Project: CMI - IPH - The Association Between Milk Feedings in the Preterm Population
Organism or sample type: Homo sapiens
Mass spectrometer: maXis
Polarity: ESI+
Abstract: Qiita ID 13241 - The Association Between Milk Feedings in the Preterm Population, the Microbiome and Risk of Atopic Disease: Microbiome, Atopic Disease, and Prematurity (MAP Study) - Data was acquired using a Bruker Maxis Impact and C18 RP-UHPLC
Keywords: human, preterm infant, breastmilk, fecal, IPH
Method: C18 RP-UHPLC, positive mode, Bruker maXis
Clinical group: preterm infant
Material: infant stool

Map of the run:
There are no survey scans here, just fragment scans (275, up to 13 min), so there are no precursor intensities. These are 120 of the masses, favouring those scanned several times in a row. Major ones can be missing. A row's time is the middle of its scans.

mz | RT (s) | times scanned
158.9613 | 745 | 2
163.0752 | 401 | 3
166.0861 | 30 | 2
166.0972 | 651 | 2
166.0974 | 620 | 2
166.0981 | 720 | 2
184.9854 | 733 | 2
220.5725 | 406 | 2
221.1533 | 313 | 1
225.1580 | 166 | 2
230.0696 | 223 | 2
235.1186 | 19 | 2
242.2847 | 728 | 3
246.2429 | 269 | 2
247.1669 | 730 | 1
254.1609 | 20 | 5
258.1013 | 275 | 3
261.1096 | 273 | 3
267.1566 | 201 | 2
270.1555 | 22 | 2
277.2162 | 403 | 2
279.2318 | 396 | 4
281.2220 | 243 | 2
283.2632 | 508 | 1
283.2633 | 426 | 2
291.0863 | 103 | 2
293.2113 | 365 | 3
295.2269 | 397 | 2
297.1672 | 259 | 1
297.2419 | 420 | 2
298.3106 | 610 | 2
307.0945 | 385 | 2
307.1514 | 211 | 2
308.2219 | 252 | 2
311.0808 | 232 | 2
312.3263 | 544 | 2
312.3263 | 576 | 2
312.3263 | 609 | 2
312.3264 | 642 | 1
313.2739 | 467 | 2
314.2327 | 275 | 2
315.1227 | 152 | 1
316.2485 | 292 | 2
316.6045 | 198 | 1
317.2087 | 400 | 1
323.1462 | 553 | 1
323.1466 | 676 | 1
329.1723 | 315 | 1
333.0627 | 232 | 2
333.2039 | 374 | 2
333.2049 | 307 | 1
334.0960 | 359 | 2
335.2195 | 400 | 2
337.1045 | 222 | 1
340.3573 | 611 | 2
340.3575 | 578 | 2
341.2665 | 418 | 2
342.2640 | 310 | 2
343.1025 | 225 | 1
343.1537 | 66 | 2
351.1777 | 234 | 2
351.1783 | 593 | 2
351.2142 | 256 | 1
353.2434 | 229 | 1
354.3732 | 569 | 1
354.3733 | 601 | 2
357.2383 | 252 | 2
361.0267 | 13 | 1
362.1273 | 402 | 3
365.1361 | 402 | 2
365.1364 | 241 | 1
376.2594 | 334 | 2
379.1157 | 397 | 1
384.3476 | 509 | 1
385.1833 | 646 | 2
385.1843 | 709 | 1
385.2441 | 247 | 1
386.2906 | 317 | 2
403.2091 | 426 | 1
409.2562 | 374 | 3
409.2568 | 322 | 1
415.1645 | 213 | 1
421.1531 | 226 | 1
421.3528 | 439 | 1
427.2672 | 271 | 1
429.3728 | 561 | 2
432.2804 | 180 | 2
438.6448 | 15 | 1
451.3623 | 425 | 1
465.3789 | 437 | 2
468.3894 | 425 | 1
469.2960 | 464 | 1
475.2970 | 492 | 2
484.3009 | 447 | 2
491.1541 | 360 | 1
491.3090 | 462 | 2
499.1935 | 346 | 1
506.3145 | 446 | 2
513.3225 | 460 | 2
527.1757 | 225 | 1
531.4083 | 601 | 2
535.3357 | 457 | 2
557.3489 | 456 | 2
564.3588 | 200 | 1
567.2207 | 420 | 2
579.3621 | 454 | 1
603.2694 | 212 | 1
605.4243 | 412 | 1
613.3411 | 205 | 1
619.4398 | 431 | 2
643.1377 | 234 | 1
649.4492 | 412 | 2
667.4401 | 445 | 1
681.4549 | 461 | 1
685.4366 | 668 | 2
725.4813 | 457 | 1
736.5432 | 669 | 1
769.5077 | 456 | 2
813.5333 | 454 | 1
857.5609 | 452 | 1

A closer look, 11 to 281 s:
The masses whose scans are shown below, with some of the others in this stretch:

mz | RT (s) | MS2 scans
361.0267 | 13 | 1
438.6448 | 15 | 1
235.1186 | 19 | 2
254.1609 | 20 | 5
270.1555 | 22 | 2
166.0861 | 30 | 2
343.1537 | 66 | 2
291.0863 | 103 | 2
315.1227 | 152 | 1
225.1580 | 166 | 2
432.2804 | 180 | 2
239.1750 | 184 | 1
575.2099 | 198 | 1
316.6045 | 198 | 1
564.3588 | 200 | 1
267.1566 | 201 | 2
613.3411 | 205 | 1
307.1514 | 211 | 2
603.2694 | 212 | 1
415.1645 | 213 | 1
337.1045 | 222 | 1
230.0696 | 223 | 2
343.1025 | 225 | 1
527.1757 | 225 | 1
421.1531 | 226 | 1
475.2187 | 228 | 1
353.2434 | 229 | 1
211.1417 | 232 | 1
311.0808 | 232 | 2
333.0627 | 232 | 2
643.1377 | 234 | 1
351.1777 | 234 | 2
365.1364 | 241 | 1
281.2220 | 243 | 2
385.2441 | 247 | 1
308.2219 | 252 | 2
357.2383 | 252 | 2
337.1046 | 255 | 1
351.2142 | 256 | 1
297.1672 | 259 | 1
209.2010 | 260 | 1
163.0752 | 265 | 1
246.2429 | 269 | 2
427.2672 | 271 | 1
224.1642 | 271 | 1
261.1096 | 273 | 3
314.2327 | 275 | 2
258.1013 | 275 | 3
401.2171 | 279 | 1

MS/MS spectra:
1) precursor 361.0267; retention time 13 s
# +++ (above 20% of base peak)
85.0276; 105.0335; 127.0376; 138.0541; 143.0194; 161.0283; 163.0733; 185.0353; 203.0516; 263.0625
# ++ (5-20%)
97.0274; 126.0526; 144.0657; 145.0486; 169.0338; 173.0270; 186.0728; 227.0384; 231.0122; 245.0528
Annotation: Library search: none. No formula scored well. By mass alone: 144.0657 C6H10NO3+, 85.0276 C4H5O2+.

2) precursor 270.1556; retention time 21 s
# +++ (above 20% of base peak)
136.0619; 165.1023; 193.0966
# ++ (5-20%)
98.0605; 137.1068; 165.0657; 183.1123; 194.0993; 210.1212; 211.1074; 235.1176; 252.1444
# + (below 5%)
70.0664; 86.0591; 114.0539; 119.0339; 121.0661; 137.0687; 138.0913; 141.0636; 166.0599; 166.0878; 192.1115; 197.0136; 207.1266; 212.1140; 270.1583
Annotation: C11H20N5O3+; most likely C11H19N5O3 as [M+H]+. No structure assigned. Confidence 0.88.
Possible structures for C11H19N5O3 [M+H]+ (probability):
N=C(N)NCCCC1NC(=O)C2(O)CCCN2C1=O (in silico), p=0.16
N=C(N)NCCCC1(O)NC(=O)C2CCCN2C1=O (in silico), p=0.03
other, p=0.81
Assigned peaks:
98.0605 = C5H8NO+
136.0619 = C5H6N5+
137.1068 = C8H13N2+
165.0657 = C8H9N2O2+
165.1023 = C9H13N2O+
183.1123 = C9H15N2O2+
193.0966 = C10H13N2O2+
211.1074 = C10H15N2O3+
235.1176 = C11H15N4O2+
252.1444 = C11H18N5O2+
270.1583 = C11H20N5O3+ (precursor)

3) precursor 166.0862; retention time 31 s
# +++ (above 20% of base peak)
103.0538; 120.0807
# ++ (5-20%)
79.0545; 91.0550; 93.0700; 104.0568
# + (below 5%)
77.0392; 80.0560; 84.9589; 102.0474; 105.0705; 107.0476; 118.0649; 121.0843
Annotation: Level 2: Phenylalanine | C9H11NO2 | [M+H]+ | NC(Cc1ccccc1)C(=O)O.
Assigned peaks:
79.0545 = C6H7+ (piece *c1ccccc1)
91.0550 = C7H7+ benzyl/tropylium
93.0700 = C7H9+ (piece *Cc1ccccc1)
103.0538 = C8H7+
120.0807 = C8H10N+ phenylalanine immonium

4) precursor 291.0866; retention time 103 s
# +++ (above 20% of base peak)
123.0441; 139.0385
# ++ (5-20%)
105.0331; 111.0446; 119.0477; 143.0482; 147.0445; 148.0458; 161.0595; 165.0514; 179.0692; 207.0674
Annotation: Putatively epicatechin (C15H14O6, [M+H]+): Oc1cc(O)c2c(c1)OC(c1ccc(O)c(O)c1)C(O)C2 Could also be 3`,4,4`,5,7-Pentahydroxyflavan (Oc1cc(O)c2c(c1)OC(c1ccc(O)c(O)c1)CC2O).
Assigned peaks:
111.0446 = C6H7O2+
123.0441 = C7H7O2+
139.0385 = C7H7O3+
143.0482 = C10H7O+
147.0445 = C9H7O2+
161.0595 = C10H9O2+
179.0692 = C10H11O3+

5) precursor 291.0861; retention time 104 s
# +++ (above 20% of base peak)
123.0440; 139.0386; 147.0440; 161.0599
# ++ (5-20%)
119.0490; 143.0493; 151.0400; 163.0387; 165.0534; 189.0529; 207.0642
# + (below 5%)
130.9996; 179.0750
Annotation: Level 2: epicatechin | C15H14O6 | [M+H]+ | Oc1cc(O)c2c(c1)OC(c1ccc(O)c(O)c1)C(O)C2 Ambiguous: 3`,4,4`,5,7-Pentahydroxyflavan (Oc1cc(O)c2c(c1)OC(c1ccc(O)c(O)c1)CC2O) fits too.
Assigned peaks:
119.0490 = C8H7O+
123.0440 = C7H7O2+
139.0386 = C7H7O3+
143.0493 = C10H7O+
147.0440 = C9H7O2+
161.0599 = C10H9O2+
163.0387 = C9H7O3+
165.0534 = C9H9O3+
207.0642 = C11H11O4+

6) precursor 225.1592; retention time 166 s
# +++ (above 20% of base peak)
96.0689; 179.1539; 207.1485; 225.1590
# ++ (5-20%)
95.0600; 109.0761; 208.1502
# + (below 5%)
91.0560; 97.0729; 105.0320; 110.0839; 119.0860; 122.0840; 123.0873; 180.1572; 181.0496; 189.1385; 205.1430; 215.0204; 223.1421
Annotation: C12H21N2O2+; most likely C12H20N2O2 as [M+H]+. No structure assigned. Confidence 0.99.
Possible structures for C12H20N2O2 [M+H]+ (probability):
8-(1-methylimidazol-2-yl)octanoic acid, Cn1ccnc1CCCCCCCC(=O)O, p=0.50
other, p=0.50
Assigned peaks:
95.0600 = C5H7N2+
109.0761 = C6H9N2+
179.1539 = C11H19N2+
207.1485 = C12H19N2O+
225.1590 = C12H21N2O2+ (precursor)

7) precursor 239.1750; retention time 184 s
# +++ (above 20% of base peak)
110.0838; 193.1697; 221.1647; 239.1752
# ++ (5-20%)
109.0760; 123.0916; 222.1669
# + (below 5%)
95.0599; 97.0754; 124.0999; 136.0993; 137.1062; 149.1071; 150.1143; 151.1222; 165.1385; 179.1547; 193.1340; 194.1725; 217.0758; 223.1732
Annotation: C13H23N2O2+; most likely C13H22N2O2 as [M+H]+. No structure assigned. Confidence 0.97.
Assigned peaks:
109.0760 = C6H9N2+
123.0916 = C7H11N2+
193.1697 = C12H21N2+
221.1647 = C13H21N2O+
239.1752 = C13H23N2O2+ (precursor)

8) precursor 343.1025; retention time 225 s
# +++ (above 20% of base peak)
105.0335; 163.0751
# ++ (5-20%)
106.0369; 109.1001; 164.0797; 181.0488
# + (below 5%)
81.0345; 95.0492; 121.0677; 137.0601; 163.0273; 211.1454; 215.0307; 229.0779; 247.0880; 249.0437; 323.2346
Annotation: Tentatively COc1cc(C(=O)OCC2OC(O)C(O)C(O)C2O)cc(OC)c1O or a related isomer (C15H20O10, [M+H-H2O]+). A better scan would help confirm this. Confidence 0.50.
Possible structures for C15H20O10 [M+H-H2O]+ (probability):
COc1cc(C(=O)OCC2OC(O)C(O)C(O)C2O)cc(OC)c1O, p=0.24
Benzoic acid + 1O, 2MeO, O-Hex, COc1cc(C(=O)OC2OC(CO)C(O)C(O)C2O)cc(OC)c1O, p=0.07
COc1cc(C(=O)OC2C(O)OC(CO)C(O)C2O)cc(OC)c1O, p=0.04
COc1cc(C(=O)OC2C(O)C(O)OC(CO)C2O)cc(OC)c1O (in silico), p=0.03
other, p=0.62
Assigned peaks:
81.0345 = C5H5O+
105.0335 = C7H5O+
109.1001 = C8H13+
137.0601 = C8H9O2+
163.0751 = C10H11O2+
181.0488 = C9H9O4+

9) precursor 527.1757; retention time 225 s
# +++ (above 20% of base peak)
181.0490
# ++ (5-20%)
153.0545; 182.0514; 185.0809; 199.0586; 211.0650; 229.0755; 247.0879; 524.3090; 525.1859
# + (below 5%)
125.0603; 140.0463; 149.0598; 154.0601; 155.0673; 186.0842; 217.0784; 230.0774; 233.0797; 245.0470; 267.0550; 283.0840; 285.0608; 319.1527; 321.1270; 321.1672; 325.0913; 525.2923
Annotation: Tentatively COc1cc(C(=O)OCC2OC(Oc3cc(OC)c(OC)c(OC)c3)C(O)C(O)C2O)cc(OC)c1O or a related isomer (C24H30O13, [M+H]+). Confidence 0.52.
Possible structures for C24H30O13 [M+H]+ (probability):
COc1cc(C(=O)OCC2OC(Oc3cc(OC)c(OC)c(OC)c3)C(O)C(O)C2O)cc(OC)c1O, p=0.12
COc1cc(OC)c(OC2OC(COC(=O)c3cc(OC)c(O)c(OC)c3)C(O)C(O)C2O)c(OC)c1 (in silico), p=0.04
other, p=0.84
Assigned peaks:
153.0545 = C8H9O3+
181.0490 = C9H9O4+
185.0809 = C9H13O4+
199.0586 = C9H11O5+
325.0913 = C15H17O8+

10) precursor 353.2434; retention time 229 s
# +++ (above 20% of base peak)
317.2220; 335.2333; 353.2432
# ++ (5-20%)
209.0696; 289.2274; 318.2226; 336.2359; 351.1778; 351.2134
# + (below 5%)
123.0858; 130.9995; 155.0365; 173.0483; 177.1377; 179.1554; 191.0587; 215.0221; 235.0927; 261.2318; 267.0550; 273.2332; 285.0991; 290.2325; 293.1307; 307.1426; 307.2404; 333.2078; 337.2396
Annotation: C19H33N2O4+; most likely C19H32N2O4 as [M+H]+. No structure assigned. Confidence 0.93. Likely class: Fatty Acyls.
Assigned peaks:
273.2332 = C18H29N2+
289.2274 = C18H29N2O+
317.2220 = C19H29N2O2+
335.2333 = C19H31N2O3+
353.2432 = C19H33N2O4+ (precursor)

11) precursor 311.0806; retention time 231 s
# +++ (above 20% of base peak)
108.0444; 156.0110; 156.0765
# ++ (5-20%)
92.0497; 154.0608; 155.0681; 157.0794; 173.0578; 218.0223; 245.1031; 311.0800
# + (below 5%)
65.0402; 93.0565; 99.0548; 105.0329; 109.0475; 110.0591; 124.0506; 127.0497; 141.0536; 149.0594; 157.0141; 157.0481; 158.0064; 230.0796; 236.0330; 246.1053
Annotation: Likely Sulfadimethoxine, COc1cc(NS(=O)(=O)c2ccc(N)cc2)nc(OC)n1 (C12H14N4O4S, [M+H]+). Confidence 0.79.
Possible structures for C12H14N4O4S [M+H]+ (probability):
Sulfadimethoxine, COc1cc(NS(=O)(=O)c2ccc(N)cc2)nc(OC)n1, p=0.79
sulphamoprine, COc1cc(OC)nc(NS(=O)(=O)c2ccc(N)cc2)n1, p=0.09
Sulfadoxine, COc1ncnc(NS(=O)(=O)c2ccc(N)cc2)c1OC, p=0.05
other, p=0.07
Assigned peaks:
92.0497 = C6H6N+ (piece *c1ccc(N)cc1)
108.0444 = C6H6NO+
141.0536 = C7H9O3+
154.0608 = C6H8N3O2+ (piece *Nc1cc(OC)nc(OC)n1)
156.0110 = C6H6NO2S+ (piece *S(=O)(=O)c1ccc(N)cc1)
156.0765 = C6H10N3O2+ (piece *Nc1cc(OC)nc(OC)n1)
218.0223 = C6H8N3O4S+ (piece *S(=O)(=O)Nc1cc(OC)nc(OC)n1)
245.1031 = C12H13N4O2+
311.0800 = C12H15N4O4S+ (precursor)

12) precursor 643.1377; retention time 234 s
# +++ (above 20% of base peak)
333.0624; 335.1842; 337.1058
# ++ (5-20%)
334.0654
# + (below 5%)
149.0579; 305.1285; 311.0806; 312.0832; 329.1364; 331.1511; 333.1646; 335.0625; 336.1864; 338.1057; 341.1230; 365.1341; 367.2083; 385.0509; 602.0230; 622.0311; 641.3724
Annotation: Comes out with scan 11, and the two masses fit one molecule, C12H14N4O4S, as [M+H]+ there and [2M+Na]+ here. So this ion is probably C24H28N8NaO8S2+.

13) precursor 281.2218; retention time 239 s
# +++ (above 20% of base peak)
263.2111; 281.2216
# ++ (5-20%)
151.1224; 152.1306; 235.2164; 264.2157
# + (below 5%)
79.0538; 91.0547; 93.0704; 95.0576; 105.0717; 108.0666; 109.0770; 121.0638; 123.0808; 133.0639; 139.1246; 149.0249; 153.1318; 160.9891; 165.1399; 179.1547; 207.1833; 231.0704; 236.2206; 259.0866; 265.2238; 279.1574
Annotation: C16H29N2O2+; most likely C16H28N2O2 as [M+H]+. No structure assigned. Confidence 0.97.
Assigned peaks:
151.1224 = C9H15N2+
235.2164 = C15H27N2+
263.2111 = C16H27N2O+
281.2216 = C16H29N2O2+ (precursor)

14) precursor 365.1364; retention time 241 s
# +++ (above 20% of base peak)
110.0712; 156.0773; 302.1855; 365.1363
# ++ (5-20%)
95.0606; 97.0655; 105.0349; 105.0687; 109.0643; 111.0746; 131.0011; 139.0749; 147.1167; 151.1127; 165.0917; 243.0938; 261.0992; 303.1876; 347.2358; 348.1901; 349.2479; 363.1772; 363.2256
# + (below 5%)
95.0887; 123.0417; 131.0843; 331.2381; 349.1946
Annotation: The ion is C20H22NaO5+. Another ion of the same compound would help confirm this. Confidence 0.95.
Assigned peaks:
97.0655 = C6H9O+
105.0687 = C8H9+
109.0643 = C7H9O+
123.0417 = C5H8NaO2+
139.0749 = C8H11O2+
147.1167 = C11H15+
151.1127 = C10H15O+
165.0917 = C10H13O2+
365.1363 = C20H22NaO5+ (precursor)

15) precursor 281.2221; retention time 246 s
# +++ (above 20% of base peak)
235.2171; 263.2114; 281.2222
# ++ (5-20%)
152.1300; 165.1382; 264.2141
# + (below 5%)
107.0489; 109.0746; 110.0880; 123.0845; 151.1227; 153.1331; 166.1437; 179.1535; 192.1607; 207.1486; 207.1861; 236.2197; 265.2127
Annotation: C16H29N2O2+; most likely C16H28N2O2 as [M+H]+. No structure assigned. Confidence 0.99.
Assigned peaks:
107.0489 = C7H7O+
151.1227 = C9H15N2+
165.1382 = C10H17N2+
235.2171 = C15H27N2+
263.2114 = C16H27N2O+
281.2222 = C16H29N2O2+ (precursor)

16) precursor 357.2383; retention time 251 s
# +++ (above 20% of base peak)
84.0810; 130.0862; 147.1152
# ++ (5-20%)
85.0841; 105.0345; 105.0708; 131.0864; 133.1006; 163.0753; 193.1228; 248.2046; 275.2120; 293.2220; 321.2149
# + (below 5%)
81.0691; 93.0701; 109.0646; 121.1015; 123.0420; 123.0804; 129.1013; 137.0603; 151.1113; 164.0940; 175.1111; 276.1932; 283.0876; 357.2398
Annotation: C18H33N2O5+; most likely C18H32N2O5 as [M+H]+. No structure assigned. Confidence 0.94. Likely class: Carboxylic acids and derivatives.
Assigned peaks:
81.0691 = C6H9+
84.0810 = C5H10N+
105.0345 = C7H5O+
105.0708 = C8H9+
123.0804 = C8H11O+
129.1013 = C6H13N2O+
130.0862 = C6H12NO2+
131.0864 = C10H11+
133.1006 = C10H13+
137.0603 = C8H9O2+
163.0753 = C10H11O2+
175.1111 = C12H15O+
193.1228 = C12H17O2+
275.2120 = C17H27N2O+
293.2220 = C17H29N2O2+
321.2149 = C18H29N2O3+
357.2398 = C18H33N2O5+ (precursor)

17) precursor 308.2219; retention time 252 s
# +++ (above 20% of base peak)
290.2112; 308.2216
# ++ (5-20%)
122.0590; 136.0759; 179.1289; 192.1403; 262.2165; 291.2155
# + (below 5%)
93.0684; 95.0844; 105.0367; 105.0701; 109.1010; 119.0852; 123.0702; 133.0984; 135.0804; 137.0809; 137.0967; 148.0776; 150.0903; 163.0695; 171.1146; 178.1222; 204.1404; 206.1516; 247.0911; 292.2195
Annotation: C18H30NO3+; most likely C18H29NO3 as [M+H]+. No structure assigned. Confidence 0.97.
Assigned peaks:
95.0844 = C7H11+
105.0701 = C8H9+
119.0852 = C9H11+
122.0590 = C7H8NO+
136.0759 = C8H10NO+
178.1222 = C11H16NO+
262.2165 = C17H28NO+
290.2112 = C18H28NO2+
308.2216 = C18H30NO3+ (precursor)

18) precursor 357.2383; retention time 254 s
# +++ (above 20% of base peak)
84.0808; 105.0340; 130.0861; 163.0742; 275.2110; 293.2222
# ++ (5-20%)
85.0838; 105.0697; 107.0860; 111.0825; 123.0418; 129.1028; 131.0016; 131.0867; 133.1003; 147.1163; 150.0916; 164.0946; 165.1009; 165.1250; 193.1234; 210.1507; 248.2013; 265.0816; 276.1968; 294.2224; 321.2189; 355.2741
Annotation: C18H33N2O5+; most likely C18H32N2O5 as [M+H]+. No structure assigned. Confidence 0.91.
Assigned peaks:
84.0808 = C5H10N+
105.0340 = C7H5O+
105.0697 = C8H9+
107.0860 = C8H11+
129.1028 = C6H13N2O+
130.0861 = C6H12NO2+
133.1003 = C10H13+
147.1163 = C11H15+
150.0916 = C9H12NO+
163.0742 = C10H11O2+
164.0946 = C9H12N2O+•
193.1234 = C12H17O2+
248.2013 = C16H26NO+
275.2110 = C17H27N2O+
276.1968 = C17H26NO2+
293.2222 = C17H29N2O2+
321.2189 = C18H29N2O3+

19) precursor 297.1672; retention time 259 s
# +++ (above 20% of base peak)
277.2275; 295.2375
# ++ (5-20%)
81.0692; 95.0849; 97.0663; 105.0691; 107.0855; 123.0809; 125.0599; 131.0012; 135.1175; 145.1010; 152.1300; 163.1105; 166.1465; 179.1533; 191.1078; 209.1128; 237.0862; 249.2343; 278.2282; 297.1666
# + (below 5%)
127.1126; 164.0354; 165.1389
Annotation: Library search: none. No formula scored well. By mass alone: 145.1010 C11H13+, 135.1175 C10H15+, 107.0855 C8H11+, 105.0691 C8H9+, 95.0849 C7H11+, 81.0692 C6H9+.

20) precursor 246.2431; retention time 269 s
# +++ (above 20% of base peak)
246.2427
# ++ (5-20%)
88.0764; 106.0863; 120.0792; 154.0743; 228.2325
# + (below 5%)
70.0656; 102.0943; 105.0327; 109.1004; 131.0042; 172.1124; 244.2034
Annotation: The ion is C14H32NO2+. Confidence 1.00.
Assigned peaks:
109.1004 = C8H13+
228.2325 = C14H30NO+
246.2427 = C14H32NO2+ (precursor)

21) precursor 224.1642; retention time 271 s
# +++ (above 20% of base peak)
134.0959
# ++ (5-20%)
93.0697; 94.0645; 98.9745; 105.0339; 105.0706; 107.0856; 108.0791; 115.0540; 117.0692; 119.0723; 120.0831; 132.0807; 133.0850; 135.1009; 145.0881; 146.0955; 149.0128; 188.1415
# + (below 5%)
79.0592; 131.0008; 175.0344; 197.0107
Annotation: C13H22NO2+; most likely C13H21NO2 as [M+H]+. No structure assigned. Confidence 0.89.
Assigned peaks:
93.0697 = C7H9+
94.0645 = C6H8N+
105.0339 = C7H5O+
105.0706 = C8H9+
107.0856 = C8H11+
115.0540 = C9H7+
117.0692 = C9H9+
119.0723 = C8H9N+•
134.0959 = C9H12N+
146.0955 = C10H12N+

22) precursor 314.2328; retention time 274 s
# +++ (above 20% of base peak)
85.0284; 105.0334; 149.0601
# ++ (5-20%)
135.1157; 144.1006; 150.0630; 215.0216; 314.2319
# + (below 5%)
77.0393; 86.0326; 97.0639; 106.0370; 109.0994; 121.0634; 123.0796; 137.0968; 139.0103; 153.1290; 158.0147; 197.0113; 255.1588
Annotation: acylcarnitine; CAR 10:1; C17H31NO4; [M+H]+.
Assigned peaks:
77.0393 = C6H5+
85.0284 = C4H5O2+
105.0334 = C7H5O+
135.1157 = C10H15+
149.0601 = C9H9O2+
255.1588 = C14H23O4+
314.2319 = C17H32NO4+ (precursor)

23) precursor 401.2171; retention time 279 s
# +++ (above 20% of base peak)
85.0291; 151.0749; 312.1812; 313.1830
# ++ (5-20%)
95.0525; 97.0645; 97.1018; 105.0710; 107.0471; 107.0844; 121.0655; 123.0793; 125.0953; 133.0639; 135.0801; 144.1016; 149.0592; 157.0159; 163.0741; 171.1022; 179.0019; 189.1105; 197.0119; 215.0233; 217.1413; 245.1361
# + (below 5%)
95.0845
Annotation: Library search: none. No formula scored well. By mass alone: 171.1022 C9H15O3+, 121.0655 C8H9O+, 97.1018 C7H13+, 85.0291 C4H5O2+.

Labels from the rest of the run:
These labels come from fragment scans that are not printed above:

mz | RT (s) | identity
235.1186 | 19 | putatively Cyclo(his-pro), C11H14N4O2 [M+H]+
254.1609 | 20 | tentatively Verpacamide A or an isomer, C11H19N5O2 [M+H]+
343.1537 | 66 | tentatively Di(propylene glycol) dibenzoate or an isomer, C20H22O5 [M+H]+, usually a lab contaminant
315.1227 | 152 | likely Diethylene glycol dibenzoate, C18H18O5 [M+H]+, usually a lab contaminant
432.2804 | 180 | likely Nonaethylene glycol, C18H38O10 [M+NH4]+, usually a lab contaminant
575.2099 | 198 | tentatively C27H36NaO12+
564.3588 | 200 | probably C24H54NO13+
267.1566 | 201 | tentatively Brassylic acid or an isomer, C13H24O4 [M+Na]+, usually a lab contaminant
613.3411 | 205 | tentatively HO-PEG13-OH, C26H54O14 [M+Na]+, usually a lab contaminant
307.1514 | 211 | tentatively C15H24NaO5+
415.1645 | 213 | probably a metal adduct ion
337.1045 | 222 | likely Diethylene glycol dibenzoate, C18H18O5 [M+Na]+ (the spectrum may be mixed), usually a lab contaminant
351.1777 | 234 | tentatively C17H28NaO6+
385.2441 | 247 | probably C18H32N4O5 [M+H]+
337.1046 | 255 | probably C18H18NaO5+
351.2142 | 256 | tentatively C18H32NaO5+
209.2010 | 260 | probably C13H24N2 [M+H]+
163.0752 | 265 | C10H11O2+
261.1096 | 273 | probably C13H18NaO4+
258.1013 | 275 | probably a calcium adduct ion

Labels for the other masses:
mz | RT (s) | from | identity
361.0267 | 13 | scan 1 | no label
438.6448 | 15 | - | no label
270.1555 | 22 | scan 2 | probably C11H19N5O3 [M+H]+
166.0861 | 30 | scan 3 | putatively Phenylalanine, C9H11NO2 [M+H]+
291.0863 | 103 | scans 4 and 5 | putatively epicatechin or an isomer, C15H14O6 [M+H]+
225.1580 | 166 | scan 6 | probably C12H20N2O2 [M+H]+
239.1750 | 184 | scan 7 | probably C13H22N2O2 [M+H]+
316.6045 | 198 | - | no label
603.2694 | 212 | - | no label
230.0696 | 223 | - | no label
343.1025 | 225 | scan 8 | tentatively COc1cc(C(=O)OCC2OC(O)C(O)C(O)C2O)cc(OC)c1O or an isomer, C15H20O10 [M+H-H2O]+
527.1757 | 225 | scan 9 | tentatively COc1cc(C(=O)OCC2OC(Oc3cc(OC)c(OC)c(OC)c3)C(O)C(O)C2O)cc(OC)c1O or an isomer, C24H30O13 [M+H]+
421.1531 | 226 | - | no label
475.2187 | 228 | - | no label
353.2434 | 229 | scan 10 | probably C19H32N2O4 [M+H]+
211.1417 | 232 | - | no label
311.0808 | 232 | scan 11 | likely Sulfadimethoxine, C12H14N4O4S [M+H]+, often an added standard
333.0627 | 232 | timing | probably [M+Na]+ of the molecule that gives 311.0808 (likely Sulfadimethoxine), often an added standard
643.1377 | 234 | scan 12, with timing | probably [2M+Na]+ of the molecule that gives 311.0808 (likely Sulfadimethoxine), often an added standard
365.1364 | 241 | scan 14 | probably C20H22NaO5+
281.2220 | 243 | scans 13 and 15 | probably C16H28N2O2 [M+H]+
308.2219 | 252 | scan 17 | probably C18H29NO3 [M+H]+
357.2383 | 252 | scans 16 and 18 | probably C18H32N2O5 [M+H]+
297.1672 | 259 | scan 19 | no label
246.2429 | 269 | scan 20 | C14H32NO2+
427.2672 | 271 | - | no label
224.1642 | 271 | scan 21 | probably C13H21NO2 [M+H]+
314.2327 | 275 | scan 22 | CAR 10:1, C17H31NO4 [M+H]+
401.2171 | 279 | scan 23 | no label

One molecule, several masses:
- At 232 s, 3 masses probably come from one molecule, likely Sulfadimethoxine (C12H14N4O4S), often an added standard: 311.0808 [M+H]+, 333.0627 [M+Na]+ and 643.1377 [2M+Na]+.